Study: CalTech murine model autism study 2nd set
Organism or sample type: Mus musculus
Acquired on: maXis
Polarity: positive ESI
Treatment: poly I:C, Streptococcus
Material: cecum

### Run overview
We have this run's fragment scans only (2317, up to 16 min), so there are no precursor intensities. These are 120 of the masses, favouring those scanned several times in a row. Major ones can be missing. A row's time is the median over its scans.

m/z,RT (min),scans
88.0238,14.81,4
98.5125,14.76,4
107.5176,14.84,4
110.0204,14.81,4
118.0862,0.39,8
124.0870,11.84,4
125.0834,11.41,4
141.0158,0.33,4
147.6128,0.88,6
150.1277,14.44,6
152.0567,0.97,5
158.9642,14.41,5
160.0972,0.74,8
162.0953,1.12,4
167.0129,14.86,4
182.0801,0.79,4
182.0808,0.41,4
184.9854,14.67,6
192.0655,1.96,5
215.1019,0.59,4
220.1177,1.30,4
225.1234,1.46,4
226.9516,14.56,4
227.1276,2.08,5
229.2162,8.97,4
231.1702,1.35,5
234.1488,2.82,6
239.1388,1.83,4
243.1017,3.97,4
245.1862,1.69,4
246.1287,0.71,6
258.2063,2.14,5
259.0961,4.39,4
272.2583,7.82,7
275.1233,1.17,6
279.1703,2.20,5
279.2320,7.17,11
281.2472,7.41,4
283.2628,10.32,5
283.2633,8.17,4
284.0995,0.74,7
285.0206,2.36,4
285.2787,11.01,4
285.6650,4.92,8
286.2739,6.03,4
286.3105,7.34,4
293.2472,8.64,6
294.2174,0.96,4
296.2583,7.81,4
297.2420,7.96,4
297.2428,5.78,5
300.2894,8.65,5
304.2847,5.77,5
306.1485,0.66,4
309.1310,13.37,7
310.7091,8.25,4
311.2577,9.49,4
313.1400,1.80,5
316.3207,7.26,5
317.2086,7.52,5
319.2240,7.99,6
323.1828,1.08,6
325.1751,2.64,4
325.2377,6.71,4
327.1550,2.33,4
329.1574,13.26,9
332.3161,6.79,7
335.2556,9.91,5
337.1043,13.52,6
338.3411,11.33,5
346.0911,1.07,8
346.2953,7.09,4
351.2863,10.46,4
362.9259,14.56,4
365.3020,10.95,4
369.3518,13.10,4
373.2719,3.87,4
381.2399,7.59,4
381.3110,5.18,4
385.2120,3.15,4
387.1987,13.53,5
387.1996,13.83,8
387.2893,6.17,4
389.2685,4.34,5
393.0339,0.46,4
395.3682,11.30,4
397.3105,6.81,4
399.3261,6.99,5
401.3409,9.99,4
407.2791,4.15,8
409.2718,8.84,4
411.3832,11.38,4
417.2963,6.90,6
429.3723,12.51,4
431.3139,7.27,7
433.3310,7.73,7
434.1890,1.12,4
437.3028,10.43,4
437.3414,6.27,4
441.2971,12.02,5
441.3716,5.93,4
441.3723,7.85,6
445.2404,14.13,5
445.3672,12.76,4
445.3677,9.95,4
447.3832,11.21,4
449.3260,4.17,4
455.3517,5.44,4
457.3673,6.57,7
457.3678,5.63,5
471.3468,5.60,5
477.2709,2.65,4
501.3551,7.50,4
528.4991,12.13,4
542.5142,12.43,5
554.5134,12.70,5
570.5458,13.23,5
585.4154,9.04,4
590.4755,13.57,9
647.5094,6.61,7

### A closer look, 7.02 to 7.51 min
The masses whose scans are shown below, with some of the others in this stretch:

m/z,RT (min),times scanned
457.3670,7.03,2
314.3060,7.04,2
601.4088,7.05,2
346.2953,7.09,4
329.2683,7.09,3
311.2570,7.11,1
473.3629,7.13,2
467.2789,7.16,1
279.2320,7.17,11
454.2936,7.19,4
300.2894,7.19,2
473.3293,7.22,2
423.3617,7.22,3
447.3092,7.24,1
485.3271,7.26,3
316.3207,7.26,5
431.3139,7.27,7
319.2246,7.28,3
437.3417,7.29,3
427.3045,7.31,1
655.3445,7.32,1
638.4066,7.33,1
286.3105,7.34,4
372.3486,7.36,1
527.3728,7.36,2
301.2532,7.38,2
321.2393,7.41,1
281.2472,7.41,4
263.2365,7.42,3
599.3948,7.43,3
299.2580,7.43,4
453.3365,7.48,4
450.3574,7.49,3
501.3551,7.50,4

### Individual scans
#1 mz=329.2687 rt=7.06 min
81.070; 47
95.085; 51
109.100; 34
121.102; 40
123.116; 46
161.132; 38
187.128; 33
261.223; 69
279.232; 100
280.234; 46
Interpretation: The ion is C19H37O4+.
Peaks: 279.232: C18H31O2+; 161.132: C12H17+; 123.116: C9H15+; 121.102: C9H13+; 109.100: C8H13+; 95.085: C7H11+; 81.070: C6H9+

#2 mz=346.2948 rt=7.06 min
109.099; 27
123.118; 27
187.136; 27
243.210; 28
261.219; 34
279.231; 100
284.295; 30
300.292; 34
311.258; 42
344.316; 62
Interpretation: The ion is C19H40NO4+.
Peaks: 311.258: C19H35O3+ (loss of H2O + NH3); 300.292: C18H38NO2+ (loss of CH2O2); 284.295: C18H38NO+ (loss of CH2O3); 279.231: C18H31O2+; 261.219: C18H29O+; 243.210: C18H27+; 123.118: C9H15+

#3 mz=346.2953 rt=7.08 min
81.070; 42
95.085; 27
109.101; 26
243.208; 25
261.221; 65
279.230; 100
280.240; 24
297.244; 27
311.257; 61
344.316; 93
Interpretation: C19H40NO4+; most likely C19H36O4 as [M+NH4]+. No structure assigned.
Peaks: 311.257: C19H35O3+ (loss of H2O + NH3); 297.244: C18H33O3+; 279.230: C18H31O2+; 261.221: C18H29O+; 109.101: C8H13+; 95.085: C7H11+; 81.070: C6H9+

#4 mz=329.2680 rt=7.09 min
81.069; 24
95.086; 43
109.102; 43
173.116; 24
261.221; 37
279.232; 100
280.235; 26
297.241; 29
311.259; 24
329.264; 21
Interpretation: Comes out with scan 3, and the two masses fit one molecule, C19H36O4, as [M+NH4]+ there and [M+H]+ here. So this ion is probably C19H37O4+.
Peaks: 311.259: C19H35O3+ (loss of H2O); 297.241: C18H33O3+ (loss of CH4O); 279.232: C18H31O2+; 261.221: C18H29O+; 173.116: C9H17O3+ (loss of C10H20O); 109.102: C8H13+; 95.086: C7H11+; 81.069: C6H9+

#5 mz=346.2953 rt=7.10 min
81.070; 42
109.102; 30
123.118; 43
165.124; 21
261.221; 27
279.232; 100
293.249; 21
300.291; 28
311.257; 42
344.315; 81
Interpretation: The ion is C19H40NO4+.
Peaks: 311.257: C19H35O3+ (loss of H2O + NH3); 300.291: C18H38NO2+ (loss of CH2O2); 293.249: C19H33O2+ (loss of 2 H2O + NH3); 279.232: C18H31O2+; 261.221: C18H29O+; 123.118: C9H15+; 109.102: C8H13+; 81.070: C6H9+

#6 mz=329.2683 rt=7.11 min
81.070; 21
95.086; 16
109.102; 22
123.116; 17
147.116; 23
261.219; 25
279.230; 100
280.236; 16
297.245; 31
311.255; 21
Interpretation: Elutes with scan 3, and together they fit one molecule, C19H36O4, as [M+NH4]+ there and [M+H]+ here. So this ion is probably C19H37O4+.
Peaks: 279.230: C18H31O2+; 261.219: C18H29O+; 147.116: C11H15+; 123.116: C9H15+; 109.102: C8H13+; 95.086: C7H11+; 81.070: C6H9+

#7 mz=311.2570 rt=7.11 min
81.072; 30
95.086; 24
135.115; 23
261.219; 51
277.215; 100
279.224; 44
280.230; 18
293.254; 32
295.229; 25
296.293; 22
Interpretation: Appears at about the same time as scan 3, and together they fit one molecule, C19H36O4, as [M+NH4]+ there and [M+H-H2O]+ here. That would make the ion C19H35O3+.

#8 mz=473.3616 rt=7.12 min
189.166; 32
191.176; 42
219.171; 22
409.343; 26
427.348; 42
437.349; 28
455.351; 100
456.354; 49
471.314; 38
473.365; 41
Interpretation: The ion is C30H49O4+. Some main peaks are unassigned, so the spectrum may be mixed.

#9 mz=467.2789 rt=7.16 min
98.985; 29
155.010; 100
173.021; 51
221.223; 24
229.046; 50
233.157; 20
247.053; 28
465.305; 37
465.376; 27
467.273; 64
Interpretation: Tentative composition C22H44O8P+. A better scan would help confirm this.

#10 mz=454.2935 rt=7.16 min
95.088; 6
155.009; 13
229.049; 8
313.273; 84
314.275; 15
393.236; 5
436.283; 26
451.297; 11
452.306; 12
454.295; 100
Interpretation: Lipid: LPE 16:0 (C21H44NO7P, [M+H]+).
Peaks: 454.295: precursor; 436.283: C21H43NO6P+ (loss of H2O); 313.273: C19H37O3+ (loss of C2H8NO4P)

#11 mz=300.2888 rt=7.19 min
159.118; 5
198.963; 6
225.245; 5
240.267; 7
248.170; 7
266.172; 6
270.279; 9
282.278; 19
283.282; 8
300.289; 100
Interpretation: Tentative composition C18H38NO2+.

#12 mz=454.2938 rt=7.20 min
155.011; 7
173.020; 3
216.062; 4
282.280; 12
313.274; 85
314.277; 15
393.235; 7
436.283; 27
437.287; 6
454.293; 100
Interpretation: [M+H]+ of LPE 16:0, C21H44NO7P (rule-based lipid annotation).
Peaks: 454.293: precursor; 436.283: C21H43NO6P+ (loss of H2O); 313.274: C19H37O3+ (loss of C2H8NO4P); 282.280: C18H36NO+ (loss of C3H9O6P); 216.062: C5H15NO6P+; 173.020: C3H10O6P+; 155.011: C3H8O5P+

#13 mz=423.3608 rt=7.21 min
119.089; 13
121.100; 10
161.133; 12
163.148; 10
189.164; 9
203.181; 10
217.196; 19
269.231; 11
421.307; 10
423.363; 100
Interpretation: Tentative composition C30H47O+.

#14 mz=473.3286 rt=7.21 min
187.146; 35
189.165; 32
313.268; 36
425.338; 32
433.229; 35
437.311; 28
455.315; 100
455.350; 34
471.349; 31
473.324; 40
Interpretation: Tentative composition C29H45O5+.

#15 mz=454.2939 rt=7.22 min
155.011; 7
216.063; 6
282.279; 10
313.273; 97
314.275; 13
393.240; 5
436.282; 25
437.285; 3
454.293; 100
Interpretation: [M+H]+ of LPE 16:0, C21H44NO7P (rule-based lipid annotation). The spectrum gives chain length, not branching or attachment site.
Peaks: 454.293: precursor; 436.282: C21H43NO6P+ (loss of H2O); 393.240: C19H38O6P+ (loss of C2H7NO); 313.273: C19H37O3+ (loss of C2H8NO4P); 282.279: C18H36NO+ (loss of C3H9O6P); 216.063: C5H15NO6P+; 155.011: C3H8O5P+

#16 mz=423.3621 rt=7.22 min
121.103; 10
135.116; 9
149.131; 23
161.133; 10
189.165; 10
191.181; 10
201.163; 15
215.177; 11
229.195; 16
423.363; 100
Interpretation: The ion is C30H47O+.

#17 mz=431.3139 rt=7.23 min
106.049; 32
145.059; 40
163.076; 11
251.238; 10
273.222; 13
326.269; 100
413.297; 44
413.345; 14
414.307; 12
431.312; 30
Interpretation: Tentative composition C22H43N2O6+. A better scan would help confirm this.
Peaks: 431.312: precursor; 326.269: C19H36NO3+ (loss of C3H7NO3); 273.222: C19H29O+; 251.238: C17H31O+ (loss of C5H12N2O5); 163.076: C10H11O2+; 145.059: C5H9N2O3+; 106.049: C3H8NO3+

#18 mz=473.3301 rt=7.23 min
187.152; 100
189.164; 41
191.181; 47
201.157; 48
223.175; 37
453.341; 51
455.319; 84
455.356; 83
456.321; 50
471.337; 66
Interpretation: Tentative composition C29H45O5+. A better scan would help confirm this. Some main peaks are unassigned, so the spectrum may be mixed.

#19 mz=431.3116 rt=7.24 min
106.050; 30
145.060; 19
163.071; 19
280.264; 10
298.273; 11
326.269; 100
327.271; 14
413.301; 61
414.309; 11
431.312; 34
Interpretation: C22H43N2O6+; most likely C22H42N2O6 as [M+H]+. No structure assigned. Likely class: Carboxylic acids and derivatives.
Ranked candidates for C22H42N2O6 [M+H]+: N-3-hydroxy-13-methyl-hexadecanoyl glycyl-serine, CC(C)CCCCCCCCCCCC(O)CC(=O)NCC(=O)NC(CO)C(=O)O: 0.46; CCCCCCCCCCCCCCC(O)CC(=O)NCC(=O)NC(CO)C(=O)O (in silico): 0.04; other: 0.50
Peaks: 431.312: precursor; 413.301: C22H41N2O5+ (loss of H2O); 326.269: C19H36NO3+ (loss of C3H7NO3); 298.273: C18H36NO2+ (loss of C4H7NO4); 280.264: C18H34NO+ (loss of C4H9NO5); 163.071: C5H11N2O4+; 145.060: C5H9N2O3+; 106.050: C3H8NO3+

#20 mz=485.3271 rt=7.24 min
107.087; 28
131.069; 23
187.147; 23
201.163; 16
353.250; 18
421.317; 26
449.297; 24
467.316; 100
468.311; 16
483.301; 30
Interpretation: The ion is C30H45O5+.
Peaks: 467.316: C30H43O4+ (loss of H2O); 353.250: C24H33O2+ (loss of C6H12O3); 201.163: C15H21+; 187.147: C14H19+; 131.069: C6H11O3+; 107.087: C8H11+

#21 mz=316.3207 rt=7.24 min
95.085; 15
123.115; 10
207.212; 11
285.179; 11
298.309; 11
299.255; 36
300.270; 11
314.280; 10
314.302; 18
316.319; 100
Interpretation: Tentative composition C19H42NO2+.

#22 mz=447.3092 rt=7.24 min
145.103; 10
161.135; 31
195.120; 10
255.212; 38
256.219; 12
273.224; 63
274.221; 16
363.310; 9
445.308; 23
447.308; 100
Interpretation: Tentative composition C27H43O5+.

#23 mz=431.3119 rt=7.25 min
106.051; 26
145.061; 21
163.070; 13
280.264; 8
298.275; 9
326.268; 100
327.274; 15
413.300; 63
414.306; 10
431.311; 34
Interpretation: C22H43N2O6+; most likely C22H42N2O6 as [M+H]+. No structure assigned. Likely class: Carboxylic acids and derivatives.
Ranked candidates for C22H42N2O6 [M+H]+: N-3-hydroxy-13-methyl-hexadecanoyl glycyl-serine, CC(C)CCCCCCCCCCCC(O)CC(=O)NCC(=O)NC(CO)C(=O)O: 0.46; CCCCCCCCCCCCCCC(O)CC(=O)NCC(=O)NC(CO)C(=O)O (in silico): 0.04; other: 0.50
Peaks: 431.311: precursor; 413.300: C22H41N2O5+ (loss of H2O); 326.268: C19H36NO3+ (loss of C3H7NO3); 298.275: C18H36NO2+ (loss of C4H7NO4); 280.264: C18H34NO+ (loss of C4H9NO5); 163.070: C5H11N2O4+; 145.061: C5H9N2O3+; 106.051: C3H8NO3+

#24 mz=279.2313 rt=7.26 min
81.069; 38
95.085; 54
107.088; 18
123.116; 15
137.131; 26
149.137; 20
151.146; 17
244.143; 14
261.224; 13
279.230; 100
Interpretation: The ion is C18H31O2+.

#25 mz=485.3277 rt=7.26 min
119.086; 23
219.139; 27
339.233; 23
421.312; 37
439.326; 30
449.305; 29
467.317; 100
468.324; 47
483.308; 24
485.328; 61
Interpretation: C30H45O5+; most likely C30H44O5 as [M+H]+. No structure assigned.
Ranked candidates for C30H44O5 [M+H]+: C=C(C)C1CCC2(C(=O)O)CCC3(C(=O)O)C(CCC4C5(C)CCC(=O)C(C)(C)C5CCC43C)C12: 0.07; Fupenzic acid, CC1CCC2(C(=O)O)CCC3(C)C(=CCC4C5(C)C=C(O)C(=O)C(C)(C)C5CCC43C)C2C1(C)O: 0.07; other: 0.86
Peaks: 485.328: precursor; 468.324: C30H44O4+•; 467.317: C30H43O4+ (loss of H2O); 449.305: C30H41O3+ (loss of 2 H2O); 421.312: C29H41O2+ (loss of CH2O2 + H2O); 339.233: C23H31O2+ (loss of C7H14O3); 219.139: C14H19O2+; 119.086: C9H11+

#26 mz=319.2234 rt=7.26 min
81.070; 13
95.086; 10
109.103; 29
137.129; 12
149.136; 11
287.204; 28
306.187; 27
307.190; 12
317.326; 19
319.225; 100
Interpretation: Tentative composition C18H32NaO3+. Another ion of the same compound would help confirm this.

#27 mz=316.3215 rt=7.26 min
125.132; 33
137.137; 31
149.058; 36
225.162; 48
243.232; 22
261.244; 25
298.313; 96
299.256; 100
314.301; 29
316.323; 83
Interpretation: Tentative composition C19H42NO2+. Some main peaks are unassigned, so the spectrum may be mixed.

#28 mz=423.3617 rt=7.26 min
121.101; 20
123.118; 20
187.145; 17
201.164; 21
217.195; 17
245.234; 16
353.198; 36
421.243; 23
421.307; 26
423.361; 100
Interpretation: The ion is C30H47O+. A better scan would help confirm this. Some main peaks are unassigned, so the spectrum may be mixed.

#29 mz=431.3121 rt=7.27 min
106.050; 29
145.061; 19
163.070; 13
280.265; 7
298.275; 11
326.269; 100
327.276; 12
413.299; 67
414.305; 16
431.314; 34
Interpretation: C22H43N2O6+; most likely C22H42N2O6 as [M+H]+. No structure assigned. Likely class: Carboxylic acids and derivatives.
Ranked candidates for C22H42N2O6 [M+H]+: N-3-hydroxy-13-methyl-hexadecanoyl glycyl-serine, CC(C)CCCCCCCCCCCC(O)CC(=O)NCC(=O)NC(CO)C(=O)O: 0.46; CCCCCCCCCCCCCCC(O)CC(=O)NCC(=O)NC(CO)C(=O)O (in silico): 0.04; other: 0.50
Peaks: 431.314: precursor; 413.299: C22H41N2O5+ (loss of H2O); 326.269: C19H36NO3+ (loss of C3H7NO3); 298.275: C18H36NO2+ (loss of C4H7NO4); 280.265: C18H34NO+ (loss of C4H9NO5); 163.070: C5H11N2O4+; 145.061: C5H9N2O3+; 106.050: C3H8NO3+

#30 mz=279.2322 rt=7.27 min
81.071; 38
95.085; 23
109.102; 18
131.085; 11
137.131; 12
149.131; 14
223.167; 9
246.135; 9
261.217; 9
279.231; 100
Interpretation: The ion is C18H31O2+.
Peaks: 279.231: precursor; 137.131: C10H17+ (loss of C8H14O2); 131.085: C10H11+; 109.102: C8H13+ (loss of C10H18O2); 95.085: C7H11+ (loss of C11H20O2); 81.071: C6H9+ (loss of C12H22O2)

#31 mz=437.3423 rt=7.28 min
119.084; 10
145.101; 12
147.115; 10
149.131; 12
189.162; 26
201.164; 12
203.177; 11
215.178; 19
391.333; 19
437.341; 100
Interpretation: The ion is C30H45O2+.
Peaks: 437.341: precursor; 391.333: C29H43+ (loss of CH2O2); 215.178: C16H23+; 201.164: C15H21+; 149.131: C11H17+; 145.101: C11H13+

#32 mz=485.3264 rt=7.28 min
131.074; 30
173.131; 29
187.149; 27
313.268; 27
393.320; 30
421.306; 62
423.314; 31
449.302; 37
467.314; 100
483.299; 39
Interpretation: The ion is C30H45O5+. Some main peaks are unassigned, so the spectrum may be mixed.

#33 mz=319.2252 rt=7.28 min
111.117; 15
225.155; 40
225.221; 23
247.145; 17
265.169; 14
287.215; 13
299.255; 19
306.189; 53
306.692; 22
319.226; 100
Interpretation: Tentative composition C18H32NaO3+. Another ion of the same compound would help confirm this. Some main peaks are unassigned, so the spectrum may be mixed.

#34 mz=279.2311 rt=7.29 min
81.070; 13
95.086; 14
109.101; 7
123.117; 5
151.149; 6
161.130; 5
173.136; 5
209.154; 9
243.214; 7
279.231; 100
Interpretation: The ion is C18H31O2+.

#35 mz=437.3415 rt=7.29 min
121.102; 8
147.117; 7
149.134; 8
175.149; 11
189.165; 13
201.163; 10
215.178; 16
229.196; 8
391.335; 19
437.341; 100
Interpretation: The ion is C30H45O2+. Likely class: Prenol lipids.
Peaks: 437.341: precursor; 391.335: C29H43+ (loss of CH2O2); 229.196: C17H25+; 215.178: C16H23+; 201.163: C15H21+; 189.165: C14H21+; 175.149: C13H19+; 147.117: C11H15+; 121.102: C9H13+

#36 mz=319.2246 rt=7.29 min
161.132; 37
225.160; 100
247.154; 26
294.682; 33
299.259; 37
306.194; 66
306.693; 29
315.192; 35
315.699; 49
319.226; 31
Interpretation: Tentative composition C18H32NaO3+. Another ion of the same compound would help confirm this. Some main peaks are unassigned, so the spectrum may be mixed.

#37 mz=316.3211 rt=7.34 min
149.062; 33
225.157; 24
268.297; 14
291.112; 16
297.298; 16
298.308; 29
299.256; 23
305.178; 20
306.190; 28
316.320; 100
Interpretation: Tentative composition C19H42NO2+. Some main peaks are unassigned, so the spectrum may be mixed.

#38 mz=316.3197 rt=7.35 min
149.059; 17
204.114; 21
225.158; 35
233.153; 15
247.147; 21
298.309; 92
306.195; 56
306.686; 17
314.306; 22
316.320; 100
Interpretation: Tentative composition C19H42NO2+. A better scan would help confirm this. Some main peaks are unassigned, so the spectrum may be mixed.

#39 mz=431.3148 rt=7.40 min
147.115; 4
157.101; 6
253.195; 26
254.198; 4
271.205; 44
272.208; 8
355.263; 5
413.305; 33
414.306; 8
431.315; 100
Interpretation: C27H43O4+; most likely C27H42O4 as [M+H]+. No structure assigned. Likely class: Steroids and steroid derivatives.
Peaks: 431.315: precursor; 413.305: C27H41O3+ (loss of H2O); 355.263: C24H35O2+ (loss of C3H8O2); 271.205: C19H27O+ (loss of C8H16O3); 253.195: C19H25+ (loss of C8H18O4); 157.101: C12H13+

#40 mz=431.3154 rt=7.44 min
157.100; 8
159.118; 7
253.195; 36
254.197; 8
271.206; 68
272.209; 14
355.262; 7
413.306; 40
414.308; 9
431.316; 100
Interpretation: C27H43O4+; most likely C27H42O4 as [M+H]+. No structure assigned.
Peaks: 431.316: precursor; 413.306: C27H41O3+ (loss of H2O); 355.262: C24H35O2+ (loss of C3H8O2); 271.206: C19H27O+ (loss of C8H16O3); 253.195: C19H25+ (loss of C8H18O4); 159.118: C12H15+; 157.100: C12H13+

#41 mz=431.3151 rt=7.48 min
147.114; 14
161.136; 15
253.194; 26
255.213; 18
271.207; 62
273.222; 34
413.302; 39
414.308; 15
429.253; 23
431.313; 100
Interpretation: The ion is C27H43O4+.
Peaks: 431.313: precursor; 413.302: C27H41O3+ (loss of H2O); 273.222: C19H29O+ (loss of C8H14O3); 271.207: C19H27O+ (loss of C8H16O3); 253.194: C19H25+ (loss of C8H18O4)

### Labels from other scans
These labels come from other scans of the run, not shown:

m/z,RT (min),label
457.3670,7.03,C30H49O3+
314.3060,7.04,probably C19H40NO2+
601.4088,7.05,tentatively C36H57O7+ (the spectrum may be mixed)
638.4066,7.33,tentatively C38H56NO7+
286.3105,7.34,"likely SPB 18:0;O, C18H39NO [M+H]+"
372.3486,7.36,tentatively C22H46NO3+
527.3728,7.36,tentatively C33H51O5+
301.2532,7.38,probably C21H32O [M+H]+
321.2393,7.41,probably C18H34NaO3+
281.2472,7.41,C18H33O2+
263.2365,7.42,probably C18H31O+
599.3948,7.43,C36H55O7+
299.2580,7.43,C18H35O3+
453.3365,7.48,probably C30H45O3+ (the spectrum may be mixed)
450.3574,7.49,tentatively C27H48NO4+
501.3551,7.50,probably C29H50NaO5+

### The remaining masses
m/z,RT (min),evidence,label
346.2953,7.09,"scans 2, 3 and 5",probably C19H36O4 [M+NH4]+
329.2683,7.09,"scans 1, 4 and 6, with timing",probably [M+H]+ of the molecule that gives 346.2953 (C19H36O4)
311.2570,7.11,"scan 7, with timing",probably [M+H-H2O]+ of the molecule that gives 346.2953 (C19H36O4)
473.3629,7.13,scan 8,probably C30H49O4+ (the spectrum may be mixed)
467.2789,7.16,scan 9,tentatively C22H44O8P+
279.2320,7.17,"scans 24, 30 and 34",probably C18H31O2+
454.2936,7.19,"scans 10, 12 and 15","LPE 16:0, C21H44NO7P [M+H]+"
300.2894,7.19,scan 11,tentatively C18H38NO2+
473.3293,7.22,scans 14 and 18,tentatively C29H45O5+
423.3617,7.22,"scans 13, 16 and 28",tentatively C30H47O+
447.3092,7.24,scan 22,tentatively C27H43O5+
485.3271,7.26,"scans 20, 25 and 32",probably C30H44O5 [M+H]+
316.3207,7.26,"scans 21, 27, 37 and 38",tentatively C19H42NO2+
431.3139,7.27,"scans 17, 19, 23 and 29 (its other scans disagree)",probably C22H42N2O6 [M+H]+
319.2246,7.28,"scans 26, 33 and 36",tentatively C18H32NaO3+
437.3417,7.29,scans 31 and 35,C30H45O2+
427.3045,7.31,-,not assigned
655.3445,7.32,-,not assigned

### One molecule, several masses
- At 7.09 min, 3 masses probably come from one molecule, C19H36O4: 346.2953 [M+NH4]+, 329.2683 [M+H]+ and 311.2570 [M+H-H2O]+.